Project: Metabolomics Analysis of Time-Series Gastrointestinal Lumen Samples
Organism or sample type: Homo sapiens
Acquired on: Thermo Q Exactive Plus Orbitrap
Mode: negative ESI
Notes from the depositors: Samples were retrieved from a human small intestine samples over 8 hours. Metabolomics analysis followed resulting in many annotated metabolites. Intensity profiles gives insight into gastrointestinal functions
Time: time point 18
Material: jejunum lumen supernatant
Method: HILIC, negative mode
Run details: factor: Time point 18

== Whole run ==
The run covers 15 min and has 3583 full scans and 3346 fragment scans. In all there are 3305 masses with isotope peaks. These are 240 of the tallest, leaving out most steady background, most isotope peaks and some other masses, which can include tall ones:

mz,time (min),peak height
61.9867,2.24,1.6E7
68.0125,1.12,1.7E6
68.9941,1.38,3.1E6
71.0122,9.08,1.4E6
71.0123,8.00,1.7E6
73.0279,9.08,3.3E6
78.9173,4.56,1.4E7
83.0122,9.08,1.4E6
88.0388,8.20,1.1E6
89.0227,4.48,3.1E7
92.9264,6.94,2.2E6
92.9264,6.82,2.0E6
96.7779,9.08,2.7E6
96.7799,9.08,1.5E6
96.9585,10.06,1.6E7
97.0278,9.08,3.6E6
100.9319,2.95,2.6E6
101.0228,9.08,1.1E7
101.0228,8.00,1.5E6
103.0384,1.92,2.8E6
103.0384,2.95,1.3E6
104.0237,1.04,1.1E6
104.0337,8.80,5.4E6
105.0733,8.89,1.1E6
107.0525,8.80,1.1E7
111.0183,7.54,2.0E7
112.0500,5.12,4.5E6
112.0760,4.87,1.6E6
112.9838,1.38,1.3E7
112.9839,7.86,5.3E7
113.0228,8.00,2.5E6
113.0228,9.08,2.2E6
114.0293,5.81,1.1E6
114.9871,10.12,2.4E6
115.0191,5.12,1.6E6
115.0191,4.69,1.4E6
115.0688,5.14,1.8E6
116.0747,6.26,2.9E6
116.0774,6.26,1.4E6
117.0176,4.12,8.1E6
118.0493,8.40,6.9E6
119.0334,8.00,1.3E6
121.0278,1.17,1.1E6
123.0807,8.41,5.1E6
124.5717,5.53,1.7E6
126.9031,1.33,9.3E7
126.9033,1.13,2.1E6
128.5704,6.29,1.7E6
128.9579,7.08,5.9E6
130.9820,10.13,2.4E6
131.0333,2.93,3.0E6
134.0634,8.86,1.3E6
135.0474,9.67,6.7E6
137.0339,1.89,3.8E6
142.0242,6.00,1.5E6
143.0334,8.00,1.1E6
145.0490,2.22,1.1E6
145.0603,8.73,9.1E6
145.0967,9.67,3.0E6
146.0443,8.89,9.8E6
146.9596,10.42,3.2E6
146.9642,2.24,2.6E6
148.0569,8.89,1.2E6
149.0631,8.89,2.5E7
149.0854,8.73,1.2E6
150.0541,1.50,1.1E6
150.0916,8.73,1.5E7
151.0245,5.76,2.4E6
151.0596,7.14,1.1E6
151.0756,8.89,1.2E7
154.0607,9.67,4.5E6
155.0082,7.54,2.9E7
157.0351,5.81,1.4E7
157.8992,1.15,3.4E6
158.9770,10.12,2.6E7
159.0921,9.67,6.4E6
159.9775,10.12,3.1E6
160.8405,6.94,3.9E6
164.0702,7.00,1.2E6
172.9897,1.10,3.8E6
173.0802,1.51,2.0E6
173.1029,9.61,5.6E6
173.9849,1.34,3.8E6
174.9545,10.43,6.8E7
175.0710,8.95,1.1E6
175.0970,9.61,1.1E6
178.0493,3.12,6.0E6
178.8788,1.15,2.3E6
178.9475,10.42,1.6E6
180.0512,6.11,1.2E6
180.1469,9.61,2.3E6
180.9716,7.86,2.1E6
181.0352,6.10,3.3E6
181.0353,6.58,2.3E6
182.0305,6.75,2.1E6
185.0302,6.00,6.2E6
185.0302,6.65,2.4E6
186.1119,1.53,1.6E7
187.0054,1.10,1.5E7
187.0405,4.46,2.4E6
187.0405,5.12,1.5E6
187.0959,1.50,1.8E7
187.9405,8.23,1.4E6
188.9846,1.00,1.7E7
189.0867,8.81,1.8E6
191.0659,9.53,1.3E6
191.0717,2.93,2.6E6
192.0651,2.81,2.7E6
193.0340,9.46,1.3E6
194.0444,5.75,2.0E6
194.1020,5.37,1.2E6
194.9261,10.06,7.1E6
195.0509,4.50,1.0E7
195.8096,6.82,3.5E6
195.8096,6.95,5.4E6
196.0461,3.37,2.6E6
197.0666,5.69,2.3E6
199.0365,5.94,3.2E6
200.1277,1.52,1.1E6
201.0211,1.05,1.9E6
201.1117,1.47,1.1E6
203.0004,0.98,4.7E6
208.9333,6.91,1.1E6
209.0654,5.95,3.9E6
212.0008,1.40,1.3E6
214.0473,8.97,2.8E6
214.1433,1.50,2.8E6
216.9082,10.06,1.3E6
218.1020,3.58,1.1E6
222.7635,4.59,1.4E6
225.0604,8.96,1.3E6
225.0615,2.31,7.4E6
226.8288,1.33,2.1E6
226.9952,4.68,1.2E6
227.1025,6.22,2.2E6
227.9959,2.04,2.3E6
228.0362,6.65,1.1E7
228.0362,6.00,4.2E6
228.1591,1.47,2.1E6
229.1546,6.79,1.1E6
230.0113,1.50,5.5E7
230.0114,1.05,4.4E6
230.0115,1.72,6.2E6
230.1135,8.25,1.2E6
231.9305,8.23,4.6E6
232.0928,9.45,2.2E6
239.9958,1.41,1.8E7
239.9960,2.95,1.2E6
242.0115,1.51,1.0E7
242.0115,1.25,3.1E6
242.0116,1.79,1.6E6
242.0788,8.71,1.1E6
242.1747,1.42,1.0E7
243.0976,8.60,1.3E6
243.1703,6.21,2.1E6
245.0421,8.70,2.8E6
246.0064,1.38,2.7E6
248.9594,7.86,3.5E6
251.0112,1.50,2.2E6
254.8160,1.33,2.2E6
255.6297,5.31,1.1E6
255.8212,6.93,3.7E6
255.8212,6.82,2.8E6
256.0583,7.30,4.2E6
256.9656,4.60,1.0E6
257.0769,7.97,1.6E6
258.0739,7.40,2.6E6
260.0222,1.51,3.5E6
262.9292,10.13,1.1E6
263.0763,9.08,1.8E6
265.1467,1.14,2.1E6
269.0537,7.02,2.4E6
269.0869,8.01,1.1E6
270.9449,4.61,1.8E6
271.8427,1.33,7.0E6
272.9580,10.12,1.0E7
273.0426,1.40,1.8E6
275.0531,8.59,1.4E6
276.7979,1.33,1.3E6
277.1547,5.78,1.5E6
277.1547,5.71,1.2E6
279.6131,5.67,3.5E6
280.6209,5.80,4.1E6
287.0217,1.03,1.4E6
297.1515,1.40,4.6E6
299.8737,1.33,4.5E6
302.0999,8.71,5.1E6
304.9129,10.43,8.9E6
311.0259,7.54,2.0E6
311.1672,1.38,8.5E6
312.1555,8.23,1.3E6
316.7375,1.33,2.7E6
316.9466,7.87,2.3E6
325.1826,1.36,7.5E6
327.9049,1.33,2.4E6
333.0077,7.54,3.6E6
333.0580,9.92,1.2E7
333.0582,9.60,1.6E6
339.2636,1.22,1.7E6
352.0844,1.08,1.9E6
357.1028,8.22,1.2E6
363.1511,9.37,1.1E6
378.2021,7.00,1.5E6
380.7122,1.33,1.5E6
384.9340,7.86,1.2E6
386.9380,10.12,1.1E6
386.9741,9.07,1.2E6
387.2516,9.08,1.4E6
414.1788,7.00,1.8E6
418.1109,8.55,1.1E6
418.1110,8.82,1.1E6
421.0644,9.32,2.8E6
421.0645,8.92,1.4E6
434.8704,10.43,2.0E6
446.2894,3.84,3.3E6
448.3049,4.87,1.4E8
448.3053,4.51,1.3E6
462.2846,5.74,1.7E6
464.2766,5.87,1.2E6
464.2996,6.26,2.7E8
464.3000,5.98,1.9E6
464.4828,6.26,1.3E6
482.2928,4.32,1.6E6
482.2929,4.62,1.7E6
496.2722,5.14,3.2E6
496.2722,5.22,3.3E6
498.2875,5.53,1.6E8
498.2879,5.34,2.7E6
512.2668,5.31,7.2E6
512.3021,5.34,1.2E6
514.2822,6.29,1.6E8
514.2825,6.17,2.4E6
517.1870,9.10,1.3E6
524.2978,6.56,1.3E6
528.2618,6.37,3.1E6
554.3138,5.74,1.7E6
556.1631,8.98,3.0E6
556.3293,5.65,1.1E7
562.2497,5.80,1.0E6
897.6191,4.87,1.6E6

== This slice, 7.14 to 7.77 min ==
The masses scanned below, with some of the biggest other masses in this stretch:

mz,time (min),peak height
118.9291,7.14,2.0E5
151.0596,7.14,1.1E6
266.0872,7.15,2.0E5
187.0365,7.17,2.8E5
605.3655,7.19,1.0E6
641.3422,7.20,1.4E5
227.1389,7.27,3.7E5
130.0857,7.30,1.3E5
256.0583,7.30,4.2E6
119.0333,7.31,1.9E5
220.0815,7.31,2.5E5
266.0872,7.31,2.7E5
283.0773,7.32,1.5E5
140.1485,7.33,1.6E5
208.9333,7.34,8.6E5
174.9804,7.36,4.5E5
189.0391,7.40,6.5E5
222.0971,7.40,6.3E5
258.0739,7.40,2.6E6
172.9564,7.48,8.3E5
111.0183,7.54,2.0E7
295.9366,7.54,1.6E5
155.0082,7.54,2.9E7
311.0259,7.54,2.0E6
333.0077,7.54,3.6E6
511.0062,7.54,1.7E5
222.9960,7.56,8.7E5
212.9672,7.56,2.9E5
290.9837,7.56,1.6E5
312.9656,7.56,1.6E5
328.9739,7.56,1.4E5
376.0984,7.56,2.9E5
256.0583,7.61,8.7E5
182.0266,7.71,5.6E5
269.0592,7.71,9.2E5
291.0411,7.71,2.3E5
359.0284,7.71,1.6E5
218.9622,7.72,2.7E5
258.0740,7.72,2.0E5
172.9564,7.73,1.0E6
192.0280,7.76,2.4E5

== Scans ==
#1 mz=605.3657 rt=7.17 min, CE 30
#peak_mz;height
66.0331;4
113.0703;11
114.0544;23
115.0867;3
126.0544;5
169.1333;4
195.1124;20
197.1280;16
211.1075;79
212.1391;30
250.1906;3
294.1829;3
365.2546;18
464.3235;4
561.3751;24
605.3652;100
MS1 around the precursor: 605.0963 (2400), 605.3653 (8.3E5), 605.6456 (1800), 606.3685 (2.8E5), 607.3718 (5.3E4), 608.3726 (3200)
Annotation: Losses from the precursor: CO2 to 561.3751. Fragments with one fitting formula: 169.1333 C9H17N2O-, 114.0544 C5H8NO2-, 113.0703 C5H9N2O-. Formula: undetermined. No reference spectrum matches.

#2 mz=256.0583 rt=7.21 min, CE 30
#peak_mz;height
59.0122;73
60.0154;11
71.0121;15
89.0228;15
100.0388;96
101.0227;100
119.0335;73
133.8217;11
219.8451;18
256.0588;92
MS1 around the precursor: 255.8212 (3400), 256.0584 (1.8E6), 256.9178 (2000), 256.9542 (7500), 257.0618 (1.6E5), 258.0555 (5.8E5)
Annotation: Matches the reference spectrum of N-acetylglucosamine. Formula C8H15NO6, ion [M+Cl]-, structure CC(O)=NC1C(O)OC(CO)C(O)C1O. Alternative with the same formula: N-Acetyl-D-Mannosamine (CC(=O)NC(C=O)C(O)C(O)C(O)CO).
Assigned peaks: 59.0122: C2H3O2-; 71.0121: C3H3O2-; 89.0228: C3H5O3-; 100.0388: C4H6NO2-; 101.0227: C4H5O3-; 119.0335: C4H7O4-; 256.0588: C8H15ClNO6- precursor

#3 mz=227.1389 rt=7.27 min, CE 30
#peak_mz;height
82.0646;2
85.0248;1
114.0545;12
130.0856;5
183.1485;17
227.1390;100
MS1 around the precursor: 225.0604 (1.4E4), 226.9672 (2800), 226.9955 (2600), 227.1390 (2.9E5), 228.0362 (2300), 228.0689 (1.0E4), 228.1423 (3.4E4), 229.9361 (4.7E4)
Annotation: [M-H]- of C11H20N2O3; a weak lead is H-Ile-Pro-OH, CCC(C)C(N)C(=O)N1CCCC1C(=O)O or something close to it. Confidence 0.51. Class: Carboxylic acids and derivatives.
Assigned peaks: 82.0646: C5H8N-; 114.0545: C5H8NO2-; 130.0856: C6H12NO2- (C5H7NO lost); 183.1485: C10H19N2O- (CO2 lost); 227.1390: C11H19N2O3- precursor

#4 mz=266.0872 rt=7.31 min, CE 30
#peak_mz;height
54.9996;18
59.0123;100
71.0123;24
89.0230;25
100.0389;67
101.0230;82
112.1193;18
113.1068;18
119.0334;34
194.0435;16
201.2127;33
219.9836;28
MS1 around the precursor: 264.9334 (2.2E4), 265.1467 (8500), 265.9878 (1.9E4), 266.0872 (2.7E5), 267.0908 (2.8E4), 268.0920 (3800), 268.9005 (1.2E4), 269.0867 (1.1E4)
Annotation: Elutes with scan 2, and together they fit one molecule, C8H15NO6, as [M+Cl]- there and [M+HCOO]- here. C8H15NO6, [M+HCOO]-: N-acetylglucosamine or an isomer (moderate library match). CC(O)=NC1C(O)OC(CO)C(O)C1O The spectrum does not separate it from N-Acetyl-D-Mannosamine (CC(=O)NC(C=O)C(O)C(O)C(O)CO). (Organic oxygen compounds > Organooxygen compounds).
Assigned peaks: 59.0123: C2H3O2-; 71.0123: C3H3O2-; 89.0230: C3H5O3-; 100.0389: C4H6NO2-; 101.0230: C4H5O3-; 119.0334: C4H7O4-

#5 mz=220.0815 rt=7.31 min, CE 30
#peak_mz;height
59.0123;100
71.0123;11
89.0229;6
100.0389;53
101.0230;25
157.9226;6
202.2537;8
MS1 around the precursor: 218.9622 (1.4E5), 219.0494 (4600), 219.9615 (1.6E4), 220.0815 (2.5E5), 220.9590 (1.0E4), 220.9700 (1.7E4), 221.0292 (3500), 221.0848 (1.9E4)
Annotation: Appears at about the same time as scan 2, and together they fit one molecule, C8H15NO6, as [M+Cl]- there and [M-H]- here. [M-H]- of C8H15NO6; probably N-acetylglucosamine, CC(=O)NC1C(O)OC(CO)C(O)C1O or a near isomer. Confidence 0.74. Class: Organooxygen compounds.
Assigned peaks: 59.0123: C2H3O2-; 71.0123: C3H3O2-; 89.0229: C3H5O3-; 100.0389: C4H6NO2-; 101.0230: C4H5O3-

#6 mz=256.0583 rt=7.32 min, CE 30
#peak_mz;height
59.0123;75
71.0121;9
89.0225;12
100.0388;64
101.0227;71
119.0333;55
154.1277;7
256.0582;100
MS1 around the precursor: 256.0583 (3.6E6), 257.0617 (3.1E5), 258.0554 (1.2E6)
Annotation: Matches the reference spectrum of N-acetylglucosamine. Formula C8H15NO6, ion [M+Cl]-, structure OC(C)=NC1C(O)OC(CO)C(O)C1O. Ambiguous: N-Acetyl-D-Mannosamine (CC(=O)NC(C=O)C(O)C(O)C(O)CO) fits too.
Assigned peaks: 59.0123: C2H3O2-; 71.0121: C3H3O2-; 89.0225: C3H5O3-; 100.0388: C4H6NO2-; 101.0227: C4H5O3-; 119.0333: C4H7O4-; 256.0582: C8H15ClNO6- precursor

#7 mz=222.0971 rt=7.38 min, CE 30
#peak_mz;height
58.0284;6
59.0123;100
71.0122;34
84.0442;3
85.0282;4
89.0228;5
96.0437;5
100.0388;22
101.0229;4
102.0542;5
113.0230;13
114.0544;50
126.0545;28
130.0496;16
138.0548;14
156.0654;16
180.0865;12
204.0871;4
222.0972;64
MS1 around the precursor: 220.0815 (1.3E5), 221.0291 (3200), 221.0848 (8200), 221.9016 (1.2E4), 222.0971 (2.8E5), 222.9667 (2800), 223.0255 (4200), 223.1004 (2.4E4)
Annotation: The ion is C8H16NO6-. Confidence 1.00. Class: Organooxygen compounds.
Assigned peaks: 58.0284: C2H4NO-; 59.0123: C2H3O2-; 71.0122: C3H3O2-; 89.0228: C3H5O3-; 96.0437: C5H6NO-; 100.0388: C4H6NO2-; 101.0229: C4H5O3-; 102.0542: C4H8NO2-; 113.0230: C5H5O3-; 114.0544: C5H8NO2-; 126.0545: C6H8NO2-; 130.0496: C5H8NO3- (C3H8O3 lost); 138.0548: C7H8NO2-; 156.0654: C7H10NO3-; 180.0865: C6H14NO5- (C2H2O lost); 222.0972: C8H16NO6- precursor

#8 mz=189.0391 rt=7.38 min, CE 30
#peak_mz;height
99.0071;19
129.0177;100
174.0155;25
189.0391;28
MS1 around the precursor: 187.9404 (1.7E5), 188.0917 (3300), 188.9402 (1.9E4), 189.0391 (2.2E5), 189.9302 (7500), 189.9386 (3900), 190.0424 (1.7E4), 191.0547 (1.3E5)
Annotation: The ion is C7H9O6-. Confidence 1.00.
Assigned peaks: 99.0071: C4H3O3- (C3H6O3 lost); 129.0177: C5H5O4- (C2H4O2 lost); 174.0155: C6H6O6-•; 189.0391: C7H9O6- precursor

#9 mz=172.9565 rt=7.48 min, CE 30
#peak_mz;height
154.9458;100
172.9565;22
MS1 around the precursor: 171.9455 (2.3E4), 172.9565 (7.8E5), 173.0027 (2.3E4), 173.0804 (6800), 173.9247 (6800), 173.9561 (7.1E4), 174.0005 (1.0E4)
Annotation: Likely inorganic or metal-containing ion. This scan alone may not settle the call. Confidence 0.78.

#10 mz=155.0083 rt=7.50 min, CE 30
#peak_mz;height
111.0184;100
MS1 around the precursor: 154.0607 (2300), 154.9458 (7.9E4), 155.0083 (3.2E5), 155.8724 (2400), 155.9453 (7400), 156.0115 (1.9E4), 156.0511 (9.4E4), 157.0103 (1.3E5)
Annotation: [M-H]- of C5H4N2O4; best candidate, uncertain: Orotic acid, O=C(O)c1cc(O)nc(O)n1. This scan alone may not settle the call. Confidence 0.52.
Candidates for C5H4N2O4 [M-H]-, with the chance of each: Orotic acid, O=C(O)c1cc(O)nc(O)n1 0.52; none of these 0.48
Assigned peaks: 111.0184: C4H3N2O2- (CO2 lost)

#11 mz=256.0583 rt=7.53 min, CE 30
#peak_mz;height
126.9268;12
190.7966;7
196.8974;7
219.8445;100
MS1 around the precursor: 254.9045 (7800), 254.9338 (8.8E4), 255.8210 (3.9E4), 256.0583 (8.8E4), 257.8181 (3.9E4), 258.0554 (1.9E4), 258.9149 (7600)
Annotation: The ion is C8H15ClNO6-. This scan alone may not settle the call. Some main peaks are unassigned, so the spectrum may be mixed.

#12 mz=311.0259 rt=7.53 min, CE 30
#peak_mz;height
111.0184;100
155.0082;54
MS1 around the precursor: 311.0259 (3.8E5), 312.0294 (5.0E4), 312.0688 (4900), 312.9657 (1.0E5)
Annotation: Best ion formula, uncertain: C10H7N4O8-. Confidence 0.51.
Assigned peaks: 111.0184: C4H3N2O2-; 155.0082: C5H3N2O4-

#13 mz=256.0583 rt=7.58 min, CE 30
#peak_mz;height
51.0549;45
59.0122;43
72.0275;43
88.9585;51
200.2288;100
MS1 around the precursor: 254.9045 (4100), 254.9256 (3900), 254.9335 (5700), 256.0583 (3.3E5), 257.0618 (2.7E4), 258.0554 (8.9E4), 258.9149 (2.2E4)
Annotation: The ion is C8H15ClNO6-. This scan alone may not settle the call. Some main peaks are unassigned, so the spectrum may be mixed.

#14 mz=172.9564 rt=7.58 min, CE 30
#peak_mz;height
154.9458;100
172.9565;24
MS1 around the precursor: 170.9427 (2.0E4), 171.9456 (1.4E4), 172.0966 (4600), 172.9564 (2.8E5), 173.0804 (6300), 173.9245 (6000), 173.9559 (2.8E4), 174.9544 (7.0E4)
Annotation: Likely inorganic or metal-containing ion. This scan alone may not settle the call. Confidence 0.78.

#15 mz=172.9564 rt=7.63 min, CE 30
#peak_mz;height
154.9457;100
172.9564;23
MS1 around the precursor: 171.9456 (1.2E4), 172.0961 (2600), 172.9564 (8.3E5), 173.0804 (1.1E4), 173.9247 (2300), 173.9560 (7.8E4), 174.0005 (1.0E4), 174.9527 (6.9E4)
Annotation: Likely inorganic or metal-containing ion. This scan alone may not settle the call. Confidence 0.77.

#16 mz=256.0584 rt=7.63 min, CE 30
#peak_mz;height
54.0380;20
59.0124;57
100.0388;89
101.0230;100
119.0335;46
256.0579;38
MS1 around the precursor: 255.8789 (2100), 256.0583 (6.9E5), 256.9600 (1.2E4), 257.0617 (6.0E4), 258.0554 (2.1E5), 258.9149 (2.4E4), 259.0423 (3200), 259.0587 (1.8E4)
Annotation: [M+Cl]- of C8H15NO6; a weak lead is N-acetylglucosamine, CC(=O)NC1C(O)OC(CO)C(O)C1O or something close to it. Confidence 0.62.
Candidates for C8H15NO6 [M+Cl]-, with the chance of each: N-acetylglucosamine, CC(=O)NC1C(O)OC(CO)C(O)C1O 0.18; N-Acetyl-D-Mannosamine, CC(=O)NC(C=O)C(O)C(O)C(O)CO 0.18; none of these 0.64
Assigned peaks: 59.0124: C2H3O2-; 100.0388: C4H6NO2-; 101.0230: C4H5O3-; 119.0335: C4H7O4-; 256.0579: C8H15ClNO6- precursor

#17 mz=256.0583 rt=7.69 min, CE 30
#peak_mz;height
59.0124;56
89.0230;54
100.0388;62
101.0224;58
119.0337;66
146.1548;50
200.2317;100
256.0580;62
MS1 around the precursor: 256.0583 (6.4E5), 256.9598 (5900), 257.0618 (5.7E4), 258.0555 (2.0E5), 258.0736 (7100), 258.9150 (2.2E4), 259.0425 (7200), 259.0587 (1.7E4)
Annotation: The ion is C8H15ClNO6-. Confidence 0.95.
Assigned peaks: 59.0124: C2H3O2-; 89.0230: C3H5O3-; 100.0388: C4H6NO2-; 101.0224: C4H5O3-; 119.0337: C4H7O4-; 256.0580: C8H15ClNO6- precursor

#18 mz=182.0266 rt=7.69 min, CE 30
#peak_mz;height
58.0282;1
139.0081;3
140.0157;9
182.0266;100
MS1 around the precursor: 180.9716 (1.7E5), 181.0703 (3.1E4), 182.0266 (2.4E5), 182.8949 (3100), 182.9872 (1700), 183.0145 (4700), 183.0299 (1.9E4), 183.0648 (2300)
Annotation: Likely formula C8H9NO2S ([M-H]-, ion C8H8NO2S-). Confidence 1.00.
Candidates for C8H9NO2S [M-H]-, with the chance of each: N-(4-hydroxy-3-sulfanylphenyl)acetamide, CC(=O)Nc1ccc(O)c(S)c1 0.19; N-(3-hydroxy-4-sulfanylphenyl)acetamide, CC(=O)Nc1ccc(S)c(O)c1 (in silico) 0.03; none of these 0.78
Assigned peaks: 58.0282: C2H4NO-; 139.0081: C6H5NOS-•; 140.0157: C6H6NOS- (C2H2O lost); 182.0266: C8H8NO2S- precursor

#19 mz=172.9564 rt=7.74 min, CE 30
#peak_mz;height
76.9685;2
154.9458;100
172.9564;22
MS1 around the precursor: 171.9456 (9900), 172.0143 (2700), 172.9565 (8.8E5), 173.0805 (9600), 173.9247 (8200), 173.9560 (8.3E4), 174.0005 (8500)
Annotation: Likely inorganic or metal-containing ion. This scan alone may not settle the call. Confidence 0.78.

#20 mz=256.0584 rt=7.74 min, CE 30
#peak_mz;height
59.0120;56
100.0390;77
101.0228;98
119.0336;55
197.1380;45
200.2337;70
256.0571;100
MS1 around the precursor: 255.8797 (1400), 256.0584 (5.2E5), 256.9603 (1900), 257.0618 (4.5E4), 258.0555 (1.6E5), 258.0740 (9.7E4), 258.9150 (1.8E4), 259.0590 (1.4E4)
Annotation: [M+Cl]- of C8H15NO6; a weak lead is N-acetylglucosamine, CC(=O)NC1C(O)OC(CO)C(O)C1O or something close to it. Confidence 0.60. Class: Organooxygen compounds.
Candidates for C8H15NO6 [M+Cl]-, with the chance of each: N-acetylglucosamine, CC(=O)NC1C(O)OC(CO)C(O)C1O 0.18; N-Acetyl-D-Mannosamine, CC(=O)NC(C=O)C(O)C(O)C(O)CO 0.18; none of these 0.64
Assigned peaks: 100.0390: C4H6NO2-; 101.0228: C4H5O3-; 119.0336: C4H7O4-; 256.0571: C8H15ClNO6- precursor

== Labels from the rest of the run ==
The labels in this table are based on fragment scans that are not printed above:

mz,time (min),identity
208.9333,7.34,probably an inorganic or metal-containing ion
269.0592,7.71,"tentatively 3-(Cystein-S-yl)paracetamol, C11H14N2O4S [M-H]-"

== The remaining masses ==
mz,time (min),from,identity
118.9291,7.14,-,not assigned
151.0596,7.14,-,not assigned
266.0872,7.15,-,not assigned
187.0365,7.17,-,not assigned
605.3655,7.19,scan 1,not assigned
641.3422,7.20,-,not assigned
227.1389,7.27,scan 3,"tentatively H-Ile-Pro-OH or an isomer, C11H20N2O3 [M-H]-"
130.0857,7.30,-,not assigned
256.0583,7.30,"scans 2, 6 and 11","putatively N-acetylglucosamine or an isomer, C8H15NO6 [M+Cl]-"
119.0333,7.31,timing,probably an in-source fragment of the molecule that gives 256.0583 (putatively N-acetylglucosamine or an isomer)
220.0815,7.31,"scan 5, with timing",probably [M-H]- of the molecule that gives 256.0583 (putatively N-acetylglucosamine or an isomer)
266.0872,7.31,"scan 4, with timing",probably [M+HCOO]- of the molecule that gives 256.0583 (putatively N-acetylglucosamine or an isomer)
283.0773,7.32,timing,probably [M+NO3]- of the molecule that gives 256.0583 (putatively N-acetylglucosamine or an isomer)
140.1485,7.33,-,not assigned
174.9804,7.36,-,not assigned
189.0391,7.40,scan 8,C7H9O6-
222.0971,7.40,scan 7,C8H16NO6-
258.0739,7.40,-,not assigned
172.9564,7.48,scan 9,probably an inorganic or metal-containing ion
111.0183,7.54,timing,probably an in-source fragment of the molecule that gives 155.0082 (tentatively Orotic acid)
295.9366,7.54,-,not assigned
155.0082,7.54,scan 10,"tentatively Orotic acid, C5H4N2O4 [M-H]-"
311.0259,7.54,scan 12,tentatively C10H7N4O8-
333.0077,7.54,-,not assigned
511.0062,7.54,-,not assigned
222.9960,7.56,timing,probably [M-H+HCOONa]- of the molecule that gives 155.0082 (tentatively Orotic acid)
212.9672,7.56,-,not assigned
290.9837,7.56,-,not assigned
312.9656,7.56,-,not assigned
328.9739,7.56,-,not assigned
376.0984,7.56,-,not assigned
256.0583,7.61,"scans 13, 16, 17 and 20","tentatively N-acetylglucosamine or an isomer, C8H15NO6 [M+Cl]-"
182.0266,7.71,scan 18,probably C8H9NO2S [M-H]-
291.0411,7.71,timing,probably [M+Na-2H]- of the molecule that gives 269.0592 (tentatively 3-(Cystein-S-yl)paracetamol)
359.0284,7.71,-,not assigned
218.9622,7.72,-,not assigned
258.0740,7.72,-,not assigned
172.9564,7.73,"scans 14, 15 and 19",probably an inorganic or metal-containing ion
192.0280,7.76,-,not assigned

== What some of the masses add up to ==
- At 7.30 min, 5 masses probably come from one molecule, putatively N-acetylglucosamine or an isomer (C8H15NO6): 256.0583 [M+Cl]-, 220.0815 [M-H]-, 266.0872 [M+HCOO]-, 283.0773 [M+NO3]- and 119.0333 fragment.
- At 7.54 min, 3 masses probably come from one molecule, tentatively Orotic acid (C5H4N2O4): 155.0082 [M-H]-, 222.9960 [M-H+HCOONa]- and 111.0183 fragment.
- At 7.71 min, 2 masses probably come from one molecule, tentatively 3-(Cystein-S-yl)paracetamol (C11H14N2O4S): 269.0592 [M-H]- and 291.0411 [M+Na-2H]-.